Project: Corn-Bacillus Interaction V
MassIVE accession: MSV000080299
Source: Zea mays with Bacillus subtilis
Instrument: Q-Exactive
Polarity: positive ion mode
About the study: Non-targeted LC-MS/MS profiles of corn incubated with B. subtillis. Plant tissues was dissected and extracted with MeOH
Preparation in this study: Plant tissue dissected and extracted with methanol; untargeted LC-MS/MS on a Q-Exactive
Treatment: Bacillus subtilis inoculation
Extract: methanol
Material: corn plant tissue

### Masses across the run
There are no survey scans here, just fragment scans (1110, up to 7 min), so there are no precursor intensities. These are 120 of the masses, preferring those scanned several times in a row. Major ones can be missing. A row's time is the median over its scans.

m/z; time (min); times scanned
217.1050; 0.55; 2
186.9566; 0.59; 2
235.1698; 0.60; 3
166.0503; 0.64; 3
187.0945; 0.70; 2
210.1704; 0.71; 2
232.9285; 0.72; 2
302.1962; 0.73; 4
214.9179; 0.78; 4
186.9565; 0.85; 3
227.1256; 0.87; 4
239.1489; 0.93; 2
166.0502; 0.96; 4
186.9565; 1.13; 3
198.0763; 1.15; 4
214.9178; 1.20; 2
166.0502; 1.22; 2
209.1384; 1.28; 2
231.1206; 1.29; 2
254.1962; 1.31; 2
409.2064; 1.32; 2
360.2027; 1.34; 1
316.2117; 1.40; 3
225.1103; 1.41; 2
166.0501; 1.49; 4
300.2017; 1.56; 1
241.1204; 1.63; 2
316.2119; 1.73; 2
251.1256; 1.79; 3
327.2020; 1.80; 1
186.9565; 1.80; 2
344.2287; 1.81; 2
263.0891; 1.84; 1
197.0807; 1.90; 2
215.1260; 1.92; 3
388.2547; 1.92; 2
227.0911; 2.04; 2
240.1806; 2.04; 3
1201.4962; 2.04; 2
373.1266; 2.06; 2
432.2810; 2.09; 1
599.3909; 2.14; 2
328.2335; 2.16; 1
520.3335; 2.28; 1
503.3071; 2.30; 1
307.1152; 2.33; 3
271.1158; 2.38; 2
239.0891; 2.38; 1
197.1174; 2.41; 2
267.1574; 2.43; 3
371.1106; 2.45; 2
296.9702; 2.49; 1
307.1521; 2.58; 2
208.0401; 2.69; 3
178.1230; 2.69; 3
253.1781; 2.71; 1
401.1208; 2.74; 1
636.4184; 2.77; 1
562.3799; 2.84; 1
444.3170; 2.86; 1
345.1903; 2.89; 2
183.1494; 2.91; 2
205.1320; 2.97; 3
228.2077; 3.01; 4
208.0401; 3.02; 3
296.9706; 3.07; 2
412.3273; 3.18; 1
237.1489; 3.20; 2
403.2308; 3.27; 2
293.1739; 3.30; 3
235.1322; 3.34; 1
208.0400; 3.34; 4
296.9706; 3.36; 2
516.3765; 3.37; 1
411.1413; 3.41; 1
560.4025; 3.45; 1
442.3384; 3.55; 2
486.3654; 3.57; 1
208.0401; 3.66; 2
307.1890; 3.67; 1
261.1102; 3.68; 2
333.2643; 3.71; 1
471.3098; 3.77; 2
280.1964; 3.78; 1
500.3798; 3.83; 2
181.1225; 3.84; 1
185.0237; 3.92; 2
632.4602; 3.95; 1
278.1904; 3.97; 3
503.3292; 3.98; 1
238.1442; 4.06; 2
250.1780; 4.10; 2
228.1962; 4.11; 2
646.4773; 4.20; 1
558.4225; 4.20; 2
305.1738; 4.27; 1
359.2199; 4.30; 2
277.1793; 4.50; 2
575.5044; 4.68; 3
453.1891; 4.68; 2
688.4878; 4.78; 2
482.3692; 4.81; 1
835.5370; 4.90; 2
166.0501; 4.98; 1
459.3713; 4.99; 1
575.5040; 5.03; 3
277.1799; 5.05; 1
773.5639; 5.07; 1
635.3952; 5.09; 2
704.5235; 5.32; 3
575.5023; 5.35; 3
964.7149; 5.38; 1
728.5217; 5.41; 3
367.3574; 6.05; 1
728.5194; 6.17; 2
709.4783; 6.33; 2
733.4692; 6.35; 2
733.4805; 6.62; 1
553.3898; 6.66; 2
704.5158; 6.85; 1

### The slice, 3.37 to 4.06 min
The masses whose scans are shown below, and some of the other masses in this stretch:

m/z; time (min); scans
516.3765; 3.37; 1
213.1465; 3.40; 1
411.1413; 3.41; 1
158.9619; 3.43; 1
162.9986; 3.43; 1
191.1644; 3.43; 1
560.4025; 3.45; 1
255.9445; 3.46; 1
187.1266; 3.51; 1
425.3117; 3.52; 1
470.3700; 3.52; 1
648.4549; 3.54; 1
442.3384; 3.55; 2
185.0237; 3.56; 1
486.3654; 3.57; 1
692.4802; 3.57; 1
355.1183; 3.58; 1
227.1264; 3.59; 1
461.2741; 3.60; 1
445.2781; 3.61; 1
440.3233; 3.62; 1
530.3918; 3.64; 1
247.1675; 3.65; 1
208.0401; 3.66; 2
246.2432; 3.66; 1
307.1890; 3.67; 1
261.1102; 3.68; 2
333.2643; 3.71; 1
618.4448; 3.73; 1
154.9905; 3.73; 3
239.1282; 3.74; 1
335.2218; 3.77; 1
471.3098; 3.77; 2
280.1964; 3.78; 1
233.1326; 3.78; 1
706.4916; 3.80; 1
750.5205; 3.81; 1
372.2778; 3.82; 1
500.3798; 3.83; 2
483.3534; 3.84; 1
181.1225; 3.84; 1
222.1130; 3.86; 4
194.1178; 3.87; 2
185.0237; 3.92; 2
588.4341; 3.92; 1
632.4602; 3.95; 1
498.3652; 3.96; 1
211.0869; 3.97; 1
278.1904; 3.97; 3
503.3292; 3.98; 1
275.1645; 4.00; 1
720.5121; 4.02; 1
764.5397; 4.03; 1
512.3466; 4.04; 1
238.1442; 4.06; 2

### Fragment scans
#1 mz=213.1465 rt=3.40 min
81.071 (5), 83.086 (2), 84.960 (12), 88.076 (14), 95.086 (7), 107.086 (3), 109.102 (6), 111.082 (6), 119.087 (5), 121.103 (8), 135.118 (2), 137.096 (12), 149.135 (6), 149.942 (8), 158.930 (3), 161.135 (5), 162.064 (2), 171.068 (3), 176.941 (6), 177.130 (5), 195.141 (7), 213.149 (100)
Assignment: Ion formula probably C12H21O3+.

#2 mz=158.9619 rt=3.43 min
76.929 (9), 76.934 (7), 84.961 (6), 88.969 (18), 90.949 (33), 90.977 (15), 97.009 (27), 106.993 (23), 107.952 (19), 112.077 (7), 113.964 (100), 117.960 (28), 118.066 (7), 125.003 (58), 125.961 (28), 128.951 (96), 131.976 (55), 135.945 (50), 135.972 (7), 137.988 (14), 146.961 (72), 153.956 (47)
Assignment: Reads as salt cluster ion.

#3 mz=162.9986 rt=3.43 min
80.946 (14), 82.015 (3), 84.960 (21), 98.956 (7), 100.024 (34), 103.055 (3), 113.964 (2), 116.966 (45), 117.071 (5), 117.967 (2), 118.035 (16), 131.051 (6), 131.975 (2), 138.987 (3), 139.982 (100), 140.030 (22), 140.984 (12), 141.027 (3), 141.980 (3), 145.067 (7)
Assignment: Reads as inorganic or metal-containing ion. This scan alone may not settle the call.

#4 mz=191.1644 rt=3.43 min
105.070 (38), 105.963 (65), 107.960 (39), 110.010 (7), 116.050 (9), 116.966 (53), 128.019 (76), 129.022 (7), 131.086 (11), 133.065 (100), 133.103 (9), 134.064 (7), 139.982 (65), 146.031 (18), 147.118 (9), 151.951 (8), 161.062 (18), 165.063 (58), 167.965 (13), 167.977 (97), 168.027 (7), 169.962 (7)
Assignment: No annotation.

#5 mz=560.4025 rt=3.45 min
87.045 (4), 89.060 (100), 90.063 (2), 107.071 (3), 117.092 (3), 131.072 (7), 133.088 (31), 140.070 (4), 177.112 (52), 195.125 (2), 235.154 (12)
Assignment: C26H58NO11+; most likely C26H54O11 as [M+NH4]+. No structure assigned.
Ranked candidates for C26H54O11 [M+NH4]+:
- CC(CO)OCC(C)OCC(C)OCC(C)OCC(C)OCC(C)OCCOCCOCCOCCO (in silico), p=12%
- CC(O)COC(C)COC(C)COC(C)COC(C)COC(C)COCCOCCOCCOCCO (in silico), p=4%
- none of these, p=84%
Fragment ions:
- 89.060 C4H9O2+
- 177.112 C8H17O4+
- 235.154 C11H23O5+

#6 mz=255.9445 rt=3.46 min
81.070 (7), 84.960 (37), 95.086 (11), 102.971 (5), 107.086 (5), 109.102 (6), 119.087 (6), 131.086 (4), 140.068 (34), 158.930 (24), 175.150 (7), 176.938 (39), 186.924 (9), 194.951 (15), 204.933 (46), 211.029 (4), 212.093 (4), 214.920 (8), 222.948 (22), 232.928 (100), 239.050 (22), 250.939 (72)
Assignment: Reads as inorganic or metal-containing ion.

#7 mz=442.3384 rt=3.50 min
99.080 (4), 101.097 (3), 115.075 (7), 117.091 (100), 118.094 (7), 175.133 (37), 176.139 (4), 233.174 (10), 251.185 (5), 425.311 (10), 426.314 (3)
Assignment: Likely PPG (7), CC(O)COC(C)COC(C)COC(C)COC(C)COC(C)COC(C)CO (C21H44O8, [M+NH4]+).
Ranked candidates for C21H44O8 [M+NH4]+:
- PPG (7), CC(O)COC(C)COC(C)COC(C)COC(C)COC(C)COC(C)CO, p=76%
- CC(O)COCC(C)OCC(C)OCC(C)OCC(C)OCC(C)OCC(C)O, p=4%
- none of these, p=20%
Fragment ions:
- 99.080 C6H11O+
- 115.075 C6H11O2+
- 117.091 C6H13O2+
- 175.133 C9H19O3+
- 233.174 C12H25O4+
- 251.185 C12H27O5+
- 425.311 C21H45O8+

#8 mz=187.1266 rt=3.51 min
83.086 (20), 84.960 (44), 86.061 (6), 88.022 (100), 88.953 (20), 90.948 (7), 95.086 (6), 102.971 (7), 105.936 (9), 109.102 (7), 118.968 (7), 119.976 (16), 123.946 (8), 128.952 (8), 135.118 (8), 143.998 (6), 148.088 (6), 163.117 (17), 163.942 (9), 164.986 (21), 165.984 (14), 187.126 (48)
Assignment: Ion formula probably C9H19N2S+.

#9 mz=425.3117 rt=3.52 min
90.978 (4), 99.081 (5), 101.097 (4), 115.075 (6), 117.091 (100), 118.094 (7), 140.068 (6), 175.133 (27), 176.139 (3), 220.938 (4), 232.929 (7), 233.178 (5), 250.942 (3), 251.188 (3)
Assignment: Elutes with scan 7, and together they fit one molecule, C21H44O8, as [M+NH4]+ there and [M+H]+ here. Likely PPG (7), CC(O)COC(C)COC(C)COC(C)COC(C)COC(C)COC(C)CO or a close isomer (C21H44O8, [M+H]+). This scan alone may not settle the call.
Ranked candidates for C21H44O8 [M+H]+:
- PPG (7), CC(O)COC(C)COC(C)COC(C)COC(C)COC(C)COC(C)CO, p=27%
- CC(O)COCC(C)OCC(C)OCC(C)OCC(C)OCC(C)OCC(C)O, p=5%
- OCCCOCCCOCCCOCCCOCCCOCCCOCCCO, p=3%
- none of these, p=65%
Fragment ions:
- 99.081 C6H11O+
- 115.075 C6H11O2+
- 117.091 C6H13O2+
- 175.133 C9H19O3+

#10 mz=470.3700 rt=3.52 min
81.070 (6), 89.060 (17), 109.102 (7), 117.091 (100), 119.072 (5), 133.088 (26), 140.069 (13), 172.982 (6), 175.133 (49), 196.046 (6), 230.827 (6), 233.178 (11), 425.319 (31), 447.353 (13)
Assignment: C23H52NO8+; most likely C23H48O8 as [M+NH4]+. No structure assigned.
Ranked candidates for C23H48O8 [M+NH4]+:
- CCOCC(C)OCC(C)OCC(C)OCC(C)OCC(C)OCC(C)OCC(C)O, p=36%
- CCOC(C)COC(C)COC(C)COC(C)COC(C)COC(C)COC(C)CO, p=10%
- COCC(C)OCC(C)OCC(C)OCC(C)OCC(C)OCC(C)OCC(C)OC, p=4%
- none of these, p=50%
Fragment ions:
- 81.070 C6H9+
- 89.060 C4H9O2+
- 109.102 C8H13+
- 117.091 C6H13O2+
- 175.133 C9H19O3+
- 233.178 C15H23NO+•

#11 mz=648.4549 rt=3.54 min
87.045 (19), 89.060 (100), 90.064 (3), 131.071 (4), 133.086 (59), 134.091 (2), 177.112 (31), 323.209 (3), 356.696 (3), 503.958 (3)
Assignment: C30H66NO13+; most likely C30H62O13 as [M+NH4]+. No structure assigned. Class: Organooxygen compounds.
Ranked candidates for C30H62O13 [M+NH4]+:
- CC(CO)OCC(C)OCC(C)OCC(C)OCC(C)OCC(C)OCCOCCOCCOCCOCCOCCO (in silico), p=10%
- CCCCCCOCCOCCOCCOCCOCCOCCOCCOCCOCCOCCOCCOCCO, p=3%
- none of these, p=87%
Fragment ions:
- 87.045 C4H7O2+
- 89.060 C4H9O2+
- 133.086 C6H13O3+
- 177.112 C8H17O4+

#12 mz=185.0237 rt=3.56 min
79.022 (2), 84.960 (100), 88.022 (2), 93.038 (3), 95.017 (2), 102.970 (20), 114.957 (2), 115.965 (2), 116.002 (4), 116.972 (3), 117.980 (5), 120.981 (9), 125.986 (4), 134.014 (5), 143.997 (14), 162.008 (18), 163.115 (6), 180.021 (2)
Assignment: Probably not a sample metabolite as such: calcium adduct ion, CaC5H9N2O3+.

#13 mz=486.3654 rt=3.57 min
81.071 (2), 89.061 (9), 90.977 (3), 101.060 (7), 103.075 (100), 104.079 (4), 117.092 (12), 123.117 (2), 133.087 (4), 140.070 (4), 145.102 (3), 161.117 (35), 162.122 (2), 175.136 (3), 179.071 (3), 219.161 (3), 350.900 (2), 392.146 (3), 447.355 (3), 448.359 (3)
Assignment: C23H52NO9+; most likely C23H48O9 as [M+NH4]+. No structure assigned. This scan alone may not settle the call.
Fragment ions:
- 89.061 C4H9O2+
- 101.060 C5H9O2+
- 103.075 C5H11O2+
- 161.117 C8H17O3+

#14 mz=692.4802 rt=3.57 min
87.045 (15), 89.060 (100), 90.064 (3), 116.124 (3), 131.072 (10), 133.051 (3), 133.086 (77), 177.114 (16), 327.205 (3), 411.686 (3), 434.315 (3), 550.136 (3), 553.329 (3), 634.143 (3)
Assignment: Ion formula probably C32H70NO14+. Class: Organooxygen compounds.
Ranked candidates for C32H66O14 [M+NH4]+:
- CC(CO)OCC(C)OCC(C)OCC(C)OCC(C)OCC(C)OCCOCCOCCOCCOCCOCCOCCO (in silico), p=10%
- none of these, p=90%
Fragment ions:
- 87.045 C4H7O2+
- 89.060 C4H9O2+
- 133.086 C6H13O3+
- 177.114 C11H15NO+•

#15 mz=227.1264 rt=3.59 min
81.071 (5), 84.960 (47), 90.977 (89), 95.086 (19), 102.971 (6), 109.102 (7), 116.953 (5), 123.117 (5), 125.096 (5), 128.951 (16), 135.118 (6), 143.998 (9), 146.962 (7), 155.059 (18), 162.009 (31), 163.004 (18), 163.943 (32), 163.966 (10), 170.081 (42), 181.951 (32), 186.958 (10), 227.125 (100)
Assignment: Small ions: 170.081 C8H12NO3+, 125.096 C8H13O+, 123.117 C9H15+.

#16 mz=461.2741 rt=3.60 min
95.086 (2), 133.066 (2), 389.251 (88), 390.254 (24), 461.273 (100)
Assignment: Ion formula probably C21H42NaO9+. This scan alone may not settle the call.
Ranked candidates for C21H42O9 [M+Na]+:
- CC(O)COC(C)COC(C)COC(C)COC(C)COC(C)COCCC(=O)O, p=17%
- CC(O)COC(C)COC(C)COC(C)COC(C)COC(C)COC(C)C(=O)O (in silico), p=8%
- none of these, p=75%
Fragment ions:
- 389.251 C18H38NaO7+
- 461.273 C21H42NaO9+ precursor

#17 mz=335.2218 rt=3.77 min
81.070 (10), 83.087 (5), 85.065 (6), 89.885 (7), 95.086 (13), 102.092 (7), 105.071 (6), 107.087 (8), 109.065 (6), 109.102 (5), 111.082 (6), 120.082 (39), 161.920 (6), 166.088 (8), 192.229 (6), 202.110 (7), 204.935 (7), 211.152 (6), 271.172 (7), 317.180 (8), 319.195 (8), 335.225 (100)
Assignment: Small ions: 109.102 C8H13+, 109.065 C7H9O+, 102.092 C5H12NO+, 95.086 C7H11+, 85.065 C5H9O+, 81.070 C6H9+.

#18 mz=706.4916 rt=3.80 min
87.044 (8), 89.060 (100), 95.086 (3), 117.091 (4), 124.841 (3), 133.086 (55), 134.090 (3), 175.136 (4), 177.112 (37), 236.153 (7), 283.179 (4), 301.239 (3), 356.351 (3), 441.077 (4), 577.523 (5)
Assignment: C33H72NO14+; most likely C33H68O14 as [M+NH4]+. No structure assigned.
Ranked candidates for C33H68O14 [M+NH4]+:
- CCCCCCCOCCOCCOCCOCCOCCOCCOCCOCCOCCOCCOCCOCCOCCO (in silico), p=20%
- none of these, p=80%
Fragment ions:
- 87.044 C4H7O2+
- 89.060 C4H9O2+
- 117.091 C6H13O2+
- 133.086 C6H13O3+
- 177.112 C8H17O4+

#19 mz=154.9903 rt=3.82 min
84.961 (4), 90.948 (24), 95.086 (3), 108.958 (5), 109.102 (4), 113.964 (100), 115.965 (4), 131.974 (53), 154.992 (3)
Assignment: Reads as inorganic or metal-containing ion.

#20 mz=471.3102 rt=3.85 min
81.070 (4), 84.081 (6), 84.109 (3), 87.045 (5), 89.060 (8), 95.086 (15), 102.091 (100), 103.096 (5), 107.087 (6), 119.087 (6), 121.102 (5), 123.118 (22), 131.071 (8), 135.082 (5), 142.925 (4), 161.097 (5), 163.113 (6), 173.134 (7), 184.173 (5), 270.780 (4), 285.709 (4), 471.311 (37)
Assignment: Small ions: 102.091 C5H12NO+, 95.086 C7H11+, 89.060 C4H9O2+, 87.045 C4H7O2+, 84.081 C5H10N+.

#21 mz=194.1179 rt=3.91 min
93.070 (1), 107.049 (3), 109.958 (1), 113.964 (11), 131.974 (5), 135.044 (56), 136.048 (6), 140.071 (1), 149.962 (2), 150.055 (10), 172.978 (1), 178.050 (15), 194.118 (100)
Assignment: C11H16NO2+; most likely C11H15NO2 as [M+H]+. No structure assigned.
Fragment ions:
- 107.049 C7H7O+
- 135.044 C8H7O2+
- 150.055 C8H8NO2+
- 194.118 C11H16NO2+ precursor

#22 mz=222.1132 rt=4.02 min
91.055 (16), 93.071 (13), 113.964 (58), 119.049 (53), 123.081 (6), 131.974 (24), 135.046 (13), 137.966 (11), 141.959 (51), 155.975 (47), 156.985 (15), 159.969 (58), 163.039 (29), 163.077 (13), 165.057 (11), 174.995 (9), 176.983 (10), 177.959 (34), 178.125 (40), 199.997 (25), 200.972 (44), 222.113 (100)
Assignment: Ion formula probably C12H16NO3+. This scan alone may not settle the call. Much of the strong signal is not assigned to this ion.

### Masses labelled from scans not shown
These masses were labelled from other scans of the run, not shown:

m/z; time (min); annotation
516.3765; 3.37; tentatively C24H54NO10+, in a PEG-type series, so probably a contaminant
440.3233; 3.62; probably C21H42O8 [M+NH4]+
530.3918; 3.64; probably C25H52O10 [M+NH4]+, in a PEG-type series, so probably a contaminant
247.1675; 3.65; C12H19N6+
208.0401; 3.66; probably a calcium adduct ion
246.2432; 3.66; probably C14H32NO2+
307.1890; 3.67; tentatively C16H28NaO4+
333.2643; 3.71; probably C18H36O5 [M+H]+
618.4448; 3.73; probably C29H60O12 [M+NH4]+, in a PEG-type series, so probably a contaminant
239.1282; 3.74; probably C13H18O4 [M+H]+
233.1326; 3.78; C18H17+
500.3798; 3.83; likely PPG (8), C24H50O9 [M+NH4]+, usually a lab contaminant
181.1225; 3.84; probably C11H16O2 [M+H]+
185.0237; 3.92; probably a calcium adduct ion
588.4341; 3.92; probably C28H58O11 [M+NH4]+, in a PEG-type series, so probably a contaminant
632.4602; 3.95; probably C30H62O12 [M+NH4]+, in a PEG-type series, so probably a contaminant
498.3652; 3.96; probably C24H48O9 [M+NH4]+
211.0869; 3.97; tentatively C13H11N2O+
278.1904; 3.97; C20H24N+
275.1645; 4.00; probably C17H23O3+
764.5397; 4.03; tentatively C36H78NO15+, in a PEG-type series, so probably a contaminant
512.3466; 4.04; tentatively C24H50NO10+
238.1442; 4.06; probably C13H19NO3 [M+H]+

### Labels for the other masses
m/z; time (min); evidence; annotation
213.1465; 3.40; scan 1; tentatively C12H21O3+
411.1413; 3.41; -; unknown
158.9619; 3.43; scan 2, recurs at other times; probably a salt cluster ion (perhaps background, or a peak's tail)
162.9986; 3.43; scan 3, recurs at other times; probably an inorganic or metal-containing ion (perhaps background, or a peak's tail)
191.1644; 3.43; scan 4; unknown
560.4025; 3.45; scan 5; probably C26H54O11 [M+NH4]+, in a PEG-type series, so probably a contaminant
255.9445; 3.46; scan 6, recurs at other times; probably an inorganic or metal-containing ion (perhaps background, or a peak's tail)
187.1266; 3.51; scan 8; tentatively C9H19N2S+
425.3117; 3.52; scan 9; likely PPG (7) or an isomer, C21H44O8 [M+H]+, usually a lab contaminant
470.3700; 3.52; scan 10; probably C23H48O8 [M+NH4]+
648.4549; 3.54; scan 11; probably C30H62O13 [M+NH4]+, in a PEG-type series, so probably a contaminant
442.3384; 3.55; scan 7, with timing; probably [M+NH4]+ of the molecule that gives 425.3117 (likely PPG (7) or an isomer), usually a lab contaminant
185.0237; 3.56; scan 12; probably a calcium adduct ion
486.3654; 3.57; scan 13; probably C23H48O9 [M+NH4]+, in a PEG-type series, so probably a contaminant
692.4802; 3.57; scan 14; tentatively C32H70NO14+, in a PEG-type series, so probably a contaminant
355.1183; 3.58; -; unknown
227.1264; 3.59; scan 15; unknown
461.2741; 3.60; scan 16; tentatively C21H42NaO9+
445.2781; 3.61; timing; probably [M+Na]+ of the molecule that gives 440.3233 (C21H42O8)
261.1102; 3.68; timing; probably [M+Na]+ of the molecule that gives 239.1282 (C13H18O4)
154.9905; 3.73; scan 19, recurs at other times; probably an inorganic or metal-containing ion (perhaps background, or a peak's tail)
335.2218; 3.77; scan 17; unknown
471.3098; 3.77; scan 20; unknown
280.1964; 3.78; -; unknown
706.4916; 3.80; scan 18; probably C33H68O14 [M+NH4]+
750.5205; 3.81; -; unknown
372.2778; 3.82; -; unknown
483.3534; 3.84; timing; probably [M+H]+ of the molecule that gives 500.3798 (likely PPG (8)), usually a lab contaminant
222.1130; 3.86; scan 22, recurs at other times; tentatively C12H16NO3+ (the spectrum may be mixed) (perhaps background, or a peak's tail)
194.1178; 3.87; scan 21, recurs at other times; probably C11H15NO2 [M+H]+ (perhaps background, or a peak's tail)
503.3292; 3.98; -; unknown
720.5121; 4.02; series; probably a PEG-type polymer or detergent, in a series with steps of C2H4O

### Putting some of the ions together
- At 3.52 min, 2 masses probably come from one molecule, likely PPG (7) or an isomer (C21H44O8), usually a lab contaminant: 425.3117 [M+H]+ and 442.3384 [M+NH4]+.
- At 3.62 min, 2 masses probably come from one molecule, C21H42O8: 440.3233 [M+NH4]+ and 445.2781 [M+Na]+.
- At 3.74 min, 2 masses probably come from one molecule, C13H18O4: 239.1282 [M+H]+ and 261.1102 [M+Na]+.
- At 3.83 min, 2 masses probably come from one molecule, likely PPG (8) (C24H50O9), usually a lab contaminant: 500.3798 [M+NH4]+ and 483.3534 [M+H]+.